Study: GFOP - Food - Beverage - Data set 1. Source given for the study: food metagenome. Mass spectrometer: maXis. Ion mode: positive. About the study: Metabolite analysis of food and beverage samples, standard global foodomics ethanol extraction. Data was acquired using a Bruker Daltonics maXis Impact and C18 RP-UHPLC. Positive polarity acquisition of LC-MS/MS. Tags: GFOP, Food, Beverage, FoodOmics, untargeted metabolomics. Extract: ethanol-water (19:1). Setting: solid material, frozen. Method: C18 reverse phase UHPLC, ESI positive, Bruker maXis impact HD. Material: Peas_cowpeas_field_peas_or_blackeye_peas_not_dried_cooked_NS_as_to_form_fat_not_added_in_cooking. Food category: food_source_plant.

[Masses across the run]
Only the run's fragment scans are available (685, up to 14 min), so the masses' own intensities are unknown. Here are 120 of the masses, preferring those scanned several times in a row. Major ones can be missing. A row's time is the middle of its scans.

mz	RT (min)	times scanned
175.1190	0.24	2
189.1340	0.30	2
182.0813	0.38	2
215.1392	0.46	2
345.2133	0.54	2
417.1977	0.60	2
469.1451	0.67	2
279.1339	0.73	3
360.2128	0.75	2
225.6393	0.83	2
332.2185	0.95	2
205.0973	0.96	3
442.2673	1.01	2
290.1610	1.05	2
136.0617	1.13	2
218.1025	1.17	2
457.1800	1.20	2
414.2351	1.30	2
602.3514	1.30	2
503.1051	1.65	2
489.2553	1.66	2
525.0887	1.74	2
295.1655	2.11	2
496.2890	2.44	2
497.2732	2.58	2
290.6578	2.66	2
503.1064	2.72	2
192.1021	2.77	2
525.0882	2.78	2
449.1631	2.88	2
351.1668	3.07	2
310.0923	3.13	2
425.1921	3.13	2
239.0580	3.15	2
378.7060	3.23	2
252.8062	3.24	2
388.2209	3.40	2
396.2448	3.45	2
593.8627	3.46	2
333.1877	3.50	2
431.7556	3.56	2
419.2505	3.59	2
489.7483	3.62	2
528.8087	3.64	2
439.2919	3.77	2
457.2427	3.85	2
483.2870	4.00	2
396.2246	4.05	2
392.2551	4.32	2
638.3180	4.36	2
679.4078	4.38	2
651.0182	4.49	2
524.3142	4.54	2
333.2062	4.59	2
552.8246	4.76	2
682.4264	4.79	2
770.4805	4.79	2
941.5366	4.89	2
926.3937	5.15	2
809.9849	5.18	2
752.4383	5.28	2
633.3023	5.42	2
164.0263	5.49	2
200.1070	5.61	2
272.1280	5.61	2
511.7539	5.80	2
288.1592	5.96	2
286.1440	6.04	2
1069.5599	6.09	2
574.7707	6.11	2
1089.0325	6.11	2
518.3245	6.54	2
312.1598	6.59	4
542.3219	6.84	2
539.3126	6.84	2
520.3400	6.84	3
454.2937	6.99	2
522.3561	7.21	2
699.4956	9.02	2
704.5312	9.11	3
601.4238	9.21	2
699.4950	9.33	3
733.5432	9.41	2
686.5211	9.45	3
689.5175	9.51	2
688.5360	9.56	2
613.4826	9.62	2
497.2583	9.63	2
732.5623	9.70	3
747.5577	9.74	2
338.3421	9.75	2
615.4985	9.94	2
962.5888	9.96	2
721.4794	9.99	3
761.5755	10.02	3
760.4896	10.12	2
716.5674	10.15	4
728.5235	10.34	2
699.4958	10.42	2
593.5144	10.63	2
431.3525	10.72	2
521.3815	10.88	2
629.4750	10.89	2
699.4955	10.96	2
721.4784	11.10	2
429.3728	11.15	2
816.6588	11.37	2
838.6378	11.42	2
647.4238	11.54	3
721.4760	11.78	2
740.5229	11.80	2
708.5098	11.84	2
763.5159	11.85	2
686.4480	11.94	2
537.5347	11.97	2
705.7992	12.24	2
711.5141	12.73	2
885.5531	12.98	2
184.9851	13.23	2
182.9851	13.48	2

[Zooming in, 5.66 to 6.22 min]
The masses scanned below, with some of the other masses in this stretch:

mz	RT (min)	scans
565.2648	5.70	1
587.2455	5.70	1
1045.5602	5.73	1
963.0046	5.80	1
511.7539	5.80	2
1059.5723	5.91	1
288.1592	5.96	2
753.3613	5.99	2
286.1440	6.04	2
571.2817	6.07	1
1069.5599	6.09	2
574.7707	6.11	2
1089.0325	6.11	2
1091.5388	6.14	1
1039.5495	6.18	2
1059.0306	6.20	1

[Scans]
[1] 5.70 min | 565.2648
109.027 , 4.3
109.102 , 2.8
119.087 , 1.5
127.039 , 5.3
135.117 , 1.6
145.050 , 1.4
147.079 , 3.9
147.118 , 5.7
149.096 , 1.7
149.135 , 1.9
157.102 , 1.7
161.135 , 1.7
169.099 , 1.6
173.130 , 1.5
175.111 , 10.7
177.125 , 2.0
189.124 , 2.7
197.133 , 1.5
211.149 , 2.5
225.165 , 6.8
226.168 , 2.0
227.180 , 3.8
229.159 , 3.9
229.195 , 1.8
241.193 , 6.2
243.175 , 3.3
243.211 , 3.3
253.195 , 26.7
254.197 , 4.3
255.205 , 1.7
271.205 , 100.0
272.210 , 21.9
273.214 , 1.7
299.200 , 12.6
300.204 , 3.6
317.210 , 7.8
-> Tentative composition C29H41O11+. Estimated probability 0.79.
Annotated peaks:
127.039: C6H7O3+
147.118: C11H15+
175.111: C12H15O+
253.195: C19H25+
271.205: C19H27O+
299.200: C20H27O2+
317.210: C20H29O3+

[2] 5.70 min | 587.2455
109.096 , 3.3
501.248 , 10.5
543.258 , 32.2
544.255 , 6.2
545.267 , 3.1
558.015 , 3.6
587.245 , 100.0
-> The ion is C29H40NaO11+. Estimated probability 0.97.
Annotated peaks:
543.258: C28H40NaO9+ (loss of CO2)
587.245: C29H40NaO11+ precursor

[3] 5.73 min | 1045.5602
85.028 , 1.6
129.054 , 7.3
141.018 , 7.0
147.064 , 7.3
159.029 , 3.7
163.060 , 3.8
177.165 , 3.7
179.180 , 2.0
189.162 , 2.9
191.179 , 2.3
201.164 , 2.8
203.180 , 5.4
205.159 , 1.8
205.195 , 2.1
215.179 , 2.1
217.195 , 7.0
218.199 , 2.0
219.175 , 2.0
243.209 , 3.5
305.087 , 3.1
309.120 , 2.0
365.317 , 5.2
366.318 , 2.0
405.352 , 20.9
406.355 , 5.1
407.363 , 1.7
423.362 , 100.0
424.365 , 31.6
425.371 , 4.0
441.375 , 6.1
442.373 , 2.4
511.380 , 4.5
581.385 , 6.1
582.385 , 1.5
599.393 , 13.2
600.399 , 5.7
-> Likely formula C52H84O21 ([M+H]+, ion C52H85O21+). Estimated probability 0.95.
Annotated peaks:
129.054: C6H9O3+
141.018: C6H5O4+
203.180: C15H23+
217.195: C16H25+
405.352: C30H45+
423.362: C30H47O+
511.380: C33H51O4+
581.385: C36H53O6+
599.393: C36H55O7+
Structure candidates for C52H84O21 [M+H]+, most likely first:
CC1OC(OC2C(OC3C(OC4CCC5(C)C(CCC6(C)C5CC=C5C7CC(C)(C)CC(OC8OCC(O)C(O)C8O)C7(C)CCC56C)C4(C)CO)OC(C(=O)O)C(O)C3O)OCC(O)C2O)C(O)C(O)C1O 18%
none of these 82%

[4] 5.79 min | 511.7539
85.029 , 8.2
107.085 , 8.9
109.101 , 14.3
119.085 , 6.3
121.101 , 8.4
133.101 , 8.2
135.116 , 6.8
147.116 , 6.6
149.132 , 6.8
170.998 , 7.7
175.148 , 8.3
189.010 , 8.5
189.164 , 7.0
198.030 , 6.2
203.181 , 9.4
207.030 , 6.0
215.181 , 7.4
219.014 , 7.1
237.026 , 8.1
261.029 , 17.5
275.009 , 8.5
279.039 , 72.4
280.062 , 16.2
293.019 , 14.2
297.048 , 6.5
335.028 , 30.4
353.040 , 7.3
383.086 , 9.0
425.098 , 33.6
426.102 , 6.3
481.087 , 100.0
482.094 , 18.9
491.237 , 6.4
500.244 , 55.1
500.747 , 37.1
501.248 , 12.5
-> Small ions: 133.101 C10H13+, 121.101 C9H13+, 109.101 C8H13+, 107.085 C8H11+, 85.029 C4H5O2+.

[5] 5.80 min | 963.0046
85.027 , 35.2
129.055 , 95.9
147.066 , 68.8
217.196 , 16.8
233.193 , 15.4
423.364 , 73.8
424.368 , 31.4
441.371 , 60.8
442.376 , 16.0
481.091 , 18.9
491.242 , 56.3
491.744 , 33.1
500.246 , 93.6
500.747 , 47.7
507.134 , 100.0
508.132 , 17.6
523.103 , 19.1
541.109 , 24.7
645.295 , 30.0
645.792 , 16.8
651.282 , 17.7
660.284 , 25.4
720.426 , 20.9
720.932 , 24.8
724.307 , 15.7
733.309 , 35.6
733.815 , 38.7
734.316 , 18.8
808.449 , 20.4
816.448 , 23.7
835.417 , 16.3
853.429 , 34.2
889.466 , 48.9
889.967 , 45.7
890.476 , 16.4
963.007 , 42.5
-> Small ions: 147.066 C6H11O4+, 129.055 C6H9O3+.

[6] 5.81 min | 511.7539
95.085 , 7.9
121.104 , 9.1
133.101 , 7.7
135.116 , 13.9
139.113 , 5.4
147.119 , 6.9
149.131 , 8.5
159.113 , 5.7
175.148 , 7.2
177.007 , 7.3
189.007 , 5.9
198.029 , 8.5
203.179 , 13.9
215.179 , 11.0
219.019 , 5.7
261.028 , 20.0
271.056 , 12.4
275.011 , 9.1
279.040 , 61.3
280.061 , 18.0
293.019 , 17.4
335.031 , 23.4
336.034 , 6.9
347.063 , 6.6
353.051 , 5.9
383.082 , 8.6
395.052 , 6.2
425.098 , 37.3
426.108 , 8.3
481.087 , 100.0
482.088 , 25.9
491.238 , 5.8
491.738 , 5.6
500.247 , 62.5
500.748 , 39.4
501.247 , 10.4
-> Small ions: 159.113 C7H15N2O2+, 135.116 C10H15+, 133.101 C10H13+, 95.085 C7H11+.

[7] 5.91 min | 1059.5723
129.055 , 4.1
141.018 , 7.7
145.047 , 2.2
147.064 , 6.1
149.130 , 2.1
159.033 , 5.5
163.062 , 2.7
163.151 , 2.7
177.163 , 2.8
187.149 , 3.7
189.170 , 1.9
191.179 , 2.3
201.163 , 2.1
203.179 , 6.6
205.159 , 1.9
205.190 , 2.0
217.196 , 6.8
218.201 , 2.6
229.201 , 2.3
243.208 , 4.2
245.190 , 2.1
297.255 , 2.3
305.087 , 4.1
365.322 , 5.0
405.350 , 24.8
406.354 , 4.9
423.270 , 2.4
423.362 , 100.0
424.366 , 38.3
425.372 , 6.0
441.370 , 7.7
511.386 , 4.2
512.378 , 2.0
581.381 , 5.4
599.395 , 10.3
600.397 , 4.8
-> Likely formula C53H86O21 ([M+H]+, ion C53H87O21+). Estimated probability 0.88.
Annotated peaks:
129.055: C6H9O3+
141.018: C6H5O4+
203.179: C15H23+
217.196: C16H25+
305.087: C12H17O9+
405.350: C30H45+
423.362: C30H47O+
511.386: C26H55O9+
599.395: C36H55O7+

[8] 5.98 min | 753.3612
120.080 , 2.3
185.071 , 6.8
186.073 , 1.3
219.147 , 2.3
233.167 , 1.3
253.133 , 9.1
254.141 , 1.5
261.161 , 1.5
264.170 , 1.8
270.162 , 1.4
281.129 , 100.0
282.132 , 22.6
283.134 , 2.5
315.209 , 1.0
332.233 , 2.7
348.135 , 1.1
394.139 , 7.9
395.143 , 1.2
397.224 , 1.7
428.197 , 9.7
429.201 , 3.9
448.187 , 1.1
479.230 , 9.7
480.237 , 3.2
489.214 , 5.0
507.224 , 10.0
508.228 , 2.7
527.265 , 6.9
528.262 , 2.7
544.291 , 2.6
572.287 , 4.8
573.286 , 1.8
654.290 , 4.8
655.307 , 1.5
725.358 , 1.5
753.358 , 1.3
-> Tentative composition C41H49N6O8+. Estimated probability 0.51.
Annotated peaks:
185.071: C11H9N2O+
253.133: C16H17N2O+
281.129: C17H17N2O2+
428.197: C26H26N3O3+
479.230: C26H31N4O5+
489.214: C27H29N4O5+
507.224: C27H31N4O6+
572.287: C32H38N5O5+ (loss of C9H11NO3)
753.358: C41H49N6O8+ precursor

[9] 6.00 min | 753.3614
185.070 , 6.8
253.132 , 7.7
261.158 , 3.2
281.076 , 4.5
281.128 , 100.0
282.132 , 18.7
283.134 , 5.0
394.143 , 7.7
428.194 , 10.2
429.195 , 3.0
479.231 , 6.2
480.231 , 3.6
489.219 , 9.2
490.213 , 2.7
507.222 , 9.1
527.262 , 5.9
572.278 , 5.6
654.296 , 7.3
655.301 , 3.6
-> Tentative composition C41H49N6O8+. Estimated probability 0.51.
Annotated peaks:
281.128: C17H17N2O2+
394.143: C26H20NO3+
507.222: C22H31N6O8+

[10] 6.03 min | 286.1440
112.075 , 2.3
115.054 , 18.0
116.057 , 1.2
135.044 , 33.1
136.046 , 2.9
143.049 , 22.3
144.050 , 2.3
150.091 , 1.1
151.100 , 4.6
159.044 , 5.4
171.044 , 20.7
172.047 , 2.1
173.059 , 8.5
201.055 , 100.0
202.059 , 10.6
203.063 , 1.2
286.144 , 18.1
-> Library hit: Piperine; C17H19NO3; [M+H]+; O=C(C=CC=Cc1ccc2c(c1)OCO2)N1CCCCC1.
Annotated peaks:
112.075: C6H10NO+ (loss of C11H10O2)
115.054: C9H7+ (loss of C8H13NO3)
135.044: C8H7O2+ (loss of C9H13NO)
143.049: C10H7O+ (loss of C7H13NO2)
150.091: C9H12NO+ (loss of C8H8O2)
159.044: C10H7O2+ (loss of C7H13NO)
171.044: C11H7O2+ (loss of C6H13NO)
173.059: C11H9O2+ (loss of C6H11NO)
201.055: C12H9O3+ (loss of C5H11N)
286.144: C17H20NO3+ precursor

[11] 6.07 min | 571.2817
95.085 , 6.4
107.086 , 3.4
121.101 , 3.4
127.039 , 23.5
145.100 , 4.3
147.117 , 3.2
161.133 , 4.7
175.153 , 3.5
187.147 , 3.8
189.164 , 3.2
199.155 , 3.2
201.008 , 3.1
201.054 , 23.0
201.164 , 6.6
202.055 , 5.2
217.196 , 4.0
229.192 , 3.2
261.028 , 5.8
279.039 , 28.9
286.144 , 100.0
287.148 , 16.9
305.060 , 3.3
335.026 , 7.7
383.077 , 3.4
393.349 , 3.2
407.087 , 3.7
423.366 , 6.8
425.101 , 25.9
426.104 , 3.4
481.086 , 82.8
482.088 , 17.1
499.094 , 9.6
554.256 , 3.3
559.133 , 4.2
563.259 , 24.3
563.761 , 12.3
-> Comes out with scan 10, and together they fit one molecule, C17H19NO3, as [M+H]+ there and [2M+H]+ here. That would make the ion C34H39N2O6+.

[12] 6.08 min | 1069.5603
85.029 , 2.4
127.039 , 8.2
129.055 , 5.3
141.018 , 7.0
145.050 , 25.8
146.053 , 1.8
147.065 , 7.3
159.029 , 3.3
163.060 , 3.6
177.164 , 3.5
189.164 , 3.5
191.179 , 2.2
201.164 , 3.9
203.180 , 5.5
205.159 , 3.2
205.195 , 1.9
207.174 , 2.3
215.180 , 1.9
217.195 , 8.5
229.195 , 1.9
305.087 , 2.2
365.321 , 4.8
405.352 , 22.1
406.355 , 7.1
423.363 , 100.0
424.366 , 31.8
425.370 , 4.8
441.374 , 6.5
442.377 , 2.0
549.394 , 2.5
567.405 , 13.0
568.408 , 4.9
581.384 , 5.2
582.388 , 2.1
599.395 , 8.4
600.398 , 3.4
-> [M+H]+ of C54H84O21; probably Soyasaponin bg, CC1=C(O)C(=O)CC(OC2CC(C)(C)CC3C4=CCC5C6(C)CCC(OC7OC(C(=O)O)C(O)C(O)C7OC7OC(CO)C(O)C(O)C7OC7OC(C)C(O)C(O)C7O)C(C)(CO)C6CCC5(C)C4(C)CCC23C)O1 or a near isomer. Estimated probability 0.72.
Annotated peaks:
127.039: C6H7O3+
129.055: C6H9O3+
141.018: C6H5O4+
145.050: C6H9O4+
147.065: C6H11O4+
203.180: C15H23+
217.195: C16H25+
365.321: C27H41+
405.352: C30H45+
423.363: C30H47O+
441.374: C30H49O2+
599.395: C36H55O7+

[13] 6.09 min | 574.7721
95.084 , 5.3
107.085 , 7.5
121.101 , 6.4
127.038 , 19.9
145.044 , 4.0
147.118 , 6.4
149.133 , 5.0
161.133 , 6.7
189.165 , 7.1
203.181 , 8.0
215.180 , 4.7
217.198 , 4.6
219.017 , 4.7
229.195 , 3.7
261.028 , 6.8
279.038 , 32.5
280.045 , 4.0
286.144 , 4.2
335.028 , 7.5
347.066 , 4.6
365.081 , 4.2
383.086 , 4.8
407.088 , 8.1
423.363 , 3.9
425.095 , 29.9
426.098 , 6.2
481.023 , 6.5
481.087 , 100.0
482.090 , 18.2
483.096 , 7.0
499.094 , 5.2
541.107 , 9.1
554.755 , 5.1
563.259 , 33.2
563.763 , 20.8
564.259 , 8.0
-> Small ions: 121.101 C9H13+, 107.085 C8H11+.

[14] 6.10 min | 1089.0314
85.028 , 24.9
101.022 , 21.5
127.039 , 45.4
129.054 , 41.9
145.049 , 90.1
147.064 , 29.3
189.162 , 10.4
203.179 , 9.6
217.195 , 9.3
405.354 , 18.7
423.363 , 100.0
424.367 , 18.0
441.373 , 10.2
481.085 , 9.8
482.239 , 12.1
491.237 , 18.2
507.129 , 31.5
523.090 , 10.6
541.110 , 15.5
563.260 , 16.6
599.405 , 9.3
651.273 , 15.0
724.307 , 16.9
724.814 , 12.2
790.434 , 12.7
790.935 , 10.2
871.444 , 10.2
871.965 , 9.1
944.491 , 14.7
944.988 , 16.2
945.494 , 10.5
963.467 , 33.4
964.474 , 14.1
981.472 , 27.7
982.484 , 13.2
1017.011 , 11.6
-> Small ions: 129.054 C6H9O3+, 127.039 C6H7O3+, 85.028 C4H5O2+.

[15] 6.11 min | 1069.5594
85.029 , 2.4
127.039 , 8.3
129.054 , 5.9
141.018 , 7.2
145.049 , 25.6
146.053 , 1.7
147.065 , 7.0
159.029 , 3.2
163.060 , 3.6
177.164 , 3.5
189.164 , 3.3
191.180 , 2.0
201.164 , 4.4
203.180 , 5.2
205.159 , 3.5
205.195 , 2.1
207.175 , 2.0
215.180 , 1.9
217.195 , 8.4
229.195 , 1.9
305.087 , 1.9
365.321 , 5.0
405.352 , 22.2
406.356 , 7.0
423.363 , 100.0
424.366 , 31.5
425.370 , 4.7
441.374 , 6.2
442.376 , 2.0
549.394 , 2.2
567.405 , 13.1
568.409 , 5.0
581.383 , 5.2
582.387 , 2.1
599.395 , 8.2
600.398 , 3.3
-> [M+H]+ of C54H84O21; probably Soyasaponin bg, CC1=C(O)C(=O)CC(OC2CC(C)(C)CC3C4=CCC5C6(C)CCC(OC7OC(C(=O)O)C(O)C(O)C7OC7OC(CO)C(O)C(O)C7OC7OC(C)C(O)C(O)C7O)C(C)(CO)C6CCC5(C)C4(C)CCC23C)O1 or a near isomer. Estimated probability 0.72.
Annotated peaks:
127.039: C6H7O3+
129.054: C6H9O3+
141.018: C6H5O4+
145.049: C6H9O4+
147.065: C6H11O4+
201.164: C15H21+
203.180: C15H23+
217.195: C16H25+
365.321: C27H41+
405.352: C30H45+
423.363: C30H47O+
441.374: C30H49O2+
599.395: C36H55O7+

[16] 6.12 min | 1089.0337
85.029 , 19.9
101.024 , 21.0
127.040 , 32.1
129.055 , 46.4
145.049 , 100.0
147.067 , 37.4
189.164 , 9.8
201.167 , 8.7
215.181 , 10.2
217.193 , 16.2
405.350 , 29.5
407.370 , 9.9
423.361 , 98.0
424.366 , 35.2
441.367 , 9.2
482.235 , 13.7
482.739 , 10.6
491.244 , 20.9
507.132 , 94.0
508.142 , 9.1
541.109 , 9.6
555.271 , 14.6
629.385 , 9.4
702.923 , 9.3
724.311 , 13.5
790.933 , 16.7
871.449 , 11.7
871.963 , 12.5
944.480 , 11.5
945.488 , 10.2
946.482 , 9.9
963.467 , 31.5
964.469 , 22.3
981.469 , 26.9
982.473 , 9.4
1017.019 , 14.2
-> Small ions: 129.055 C6H9O3+.

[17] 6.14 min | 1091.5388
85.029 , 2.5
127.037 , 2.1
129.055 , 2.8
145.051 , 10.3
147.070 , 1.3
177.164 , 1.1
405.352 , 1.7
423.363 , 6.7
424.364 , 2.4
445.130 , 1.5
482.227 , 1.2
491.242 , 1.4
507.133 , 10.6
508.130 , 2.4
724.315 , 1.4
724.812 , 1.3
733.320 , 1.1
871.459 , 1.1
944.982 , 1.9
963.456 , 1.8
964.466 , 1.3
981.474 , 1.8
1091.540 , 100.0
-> Comes out with scan 12, and together they fit one molecule, C54H84O21, as [M+H]+ there and [M+Na]+ here. [M+Na]+ of C54H84O21; probably Soyasaponin bg, CC1=C(O)C(=O)CC(OC2CC(C)(C)CC3C4=CCC5C6(C)CCC(OC7OC(C(=O)O)C(O)C(O)C7OC7OC(CO)C(O)C(O)C7OC7OC(C)C(O)C(O)C7O)C(C)(CO)C6CCC5(C)C4(C)CCC23C)O1 or a near isomer. Estimated probability 0.79.
Annotated peaks:
85.029: C4H5O2+
127.037: C4H8NaO3+
129.055: C6H9O3+
177.164: C13H21+
405.352: C30H45+
423.363: C30H47O+
445.130: C17H26NaO12+
482.227: C26H35NaO7+•
508.130: C34H20O5+•
724.315: C32H52O18+•
871.459: C51H67O12+
1091.540: C54H84NaO21+ precursor

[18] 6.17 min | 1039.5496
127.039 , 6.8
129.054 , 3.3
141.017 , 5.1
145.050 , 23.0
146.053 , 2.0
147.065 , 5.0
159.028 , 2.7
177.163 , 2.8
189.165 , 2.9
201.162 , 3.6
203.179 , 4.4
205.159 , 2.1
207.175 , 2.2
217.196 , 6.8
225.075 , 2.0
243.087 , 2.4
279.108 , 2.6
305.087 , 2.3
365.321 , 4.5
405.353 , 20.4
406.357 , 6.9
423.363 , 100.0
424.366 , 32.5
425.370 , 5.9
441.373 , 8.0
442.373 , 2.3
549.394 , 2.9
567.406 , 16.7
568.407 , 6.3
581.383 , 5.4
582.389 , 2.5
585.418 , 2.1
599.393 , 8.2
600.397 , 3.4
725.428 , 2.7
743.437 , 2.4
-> [M+H]+ of C53H82O20; probably 3-Rha(1-2)Ara(1-2)GluA-22-DDMP Soyasaponenol B (NMR), CC1=C(O)C(=O)CC(OC2CC(C)(C)CC3C4=CCC5C6(C)CCC(OC7OC(C(=O)O)C(O)C(O)C7OC7OCC(O)C(O)C7OC7OC(C)C(O)C(O)C7O)C(C)(CO)C6CCC5(C)C4(C)CCC23C)O1 or a near isomer. Estimated probability 0.80.
Annotated peaks:
127.039: C6H7O3+
141.017: C6H5O4+
145.050: C6H9O4+
147.065: C6H11O4+
203.179: C15H23+
217.196: C16H25+
365.321: C27H41+
405.353: C30H45+
423.363: C30H47O+
441.373: C30H49O2+
581.383: C36H53O6+
599.393: C36H55O7+

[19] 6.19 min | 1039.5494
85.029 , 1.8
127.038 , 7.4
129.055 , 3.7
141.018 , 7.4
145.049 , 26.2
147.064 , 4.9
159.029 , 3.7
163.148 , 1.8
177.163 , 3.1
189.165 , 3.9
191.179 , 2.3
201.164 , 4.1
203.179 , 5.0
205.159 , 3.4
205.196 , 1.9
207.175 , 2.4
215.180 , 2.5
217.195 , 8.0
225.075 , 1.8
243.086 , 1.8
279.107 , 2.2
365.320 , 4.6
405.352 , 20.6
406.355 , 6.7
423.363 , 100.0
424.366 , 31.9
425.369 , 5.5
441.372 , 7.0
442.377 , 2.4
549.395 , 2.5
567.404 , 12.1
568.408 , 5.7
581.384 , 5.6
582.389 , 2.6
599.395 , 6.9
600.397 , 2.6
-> [M+H]+ of C53H82O20; probably 3-Rha(1-2)Ara(1-2)GluA-22-DDMP Soyasaponenol B (NMR), CC1=C(O)C(=O)CC(OC2CC(C)(C)CC3C4=CCC5C6(C)CCC(OC7OC(C(=O)O)C(O)C(O)C7OC7OCC(O)C(O)C7OC7OC(C)C(O)C(O)C7O)C(C)(CO)C6CCC5(C)C4(C)CCC23C)O1 or a near isomer. Estimated probability 0.80. Class: Organooxygen compounds.
Annotated peaks:
127.038: C6H7O3+
141.018: C6H5O4+
145.049: C6H9O4+
201.164: C15H21+
203.179: C15H23+
217.195: C16H25+
365.320: C27H41+
405.352: C30H45+
423.363: C30H47O+
441.372: C30H49O2+
581.384: C36H53O6+
599.395: C36H55O7+

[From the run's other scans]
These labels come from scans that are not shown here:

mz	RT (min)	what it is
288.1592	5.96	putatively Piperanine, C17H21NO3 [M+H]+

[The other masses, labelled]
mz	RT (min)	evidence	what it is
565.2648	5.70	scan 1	tentatively C29H41O11+
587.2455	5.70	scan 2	C29H40NaO11+
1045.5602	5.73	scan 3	probably C52H84O21 [M+H]+
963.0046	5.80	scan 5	unassigned
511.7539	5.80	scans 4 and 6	unassigned
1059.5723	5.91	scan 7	probably C53H86O21 [M+H]+
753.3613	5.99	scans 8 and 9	tentatively C41H49N6O8+
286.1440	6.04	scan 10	putatively Piperine, C17H19NO3 [M+H]+
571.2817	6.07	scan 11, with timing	probably [2M+H]+ of the molecule that gives 286.1440 (putatively Piperine)
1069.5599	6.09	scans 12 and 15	likely Soyasaponin bg or an isomer, C54H84O21 [M+H]+
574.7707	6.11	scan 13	unassigned
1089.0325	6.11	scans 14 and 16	unassigned
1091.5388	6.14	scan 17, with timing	probably [M+Na]+ of the molecule that gives 1069.5599 (likely Soyasaponin bg or an isomer)
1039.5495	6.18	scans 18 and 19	likely 3-Rha(1-2)Ara(1-2)GluA-22-DDMP Soyasaponenol B (NMR) or an isomer, C53H82O20 [M+H]+
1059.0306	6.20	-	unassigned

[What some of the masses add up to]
- At 6.04 min, 2 masses probably come from one molecule, putatively Piperine (C17H19NO3): 286.1440 [M+H]+ and 571.2817 [2M+H]+.
- At 6.09 min, 2 masses probably come from one molecule, likely Soyasaponin bg or an isomer (C54H84O21): 1069.5599 [M+H]+ and 1091.5388 [M+Na]+.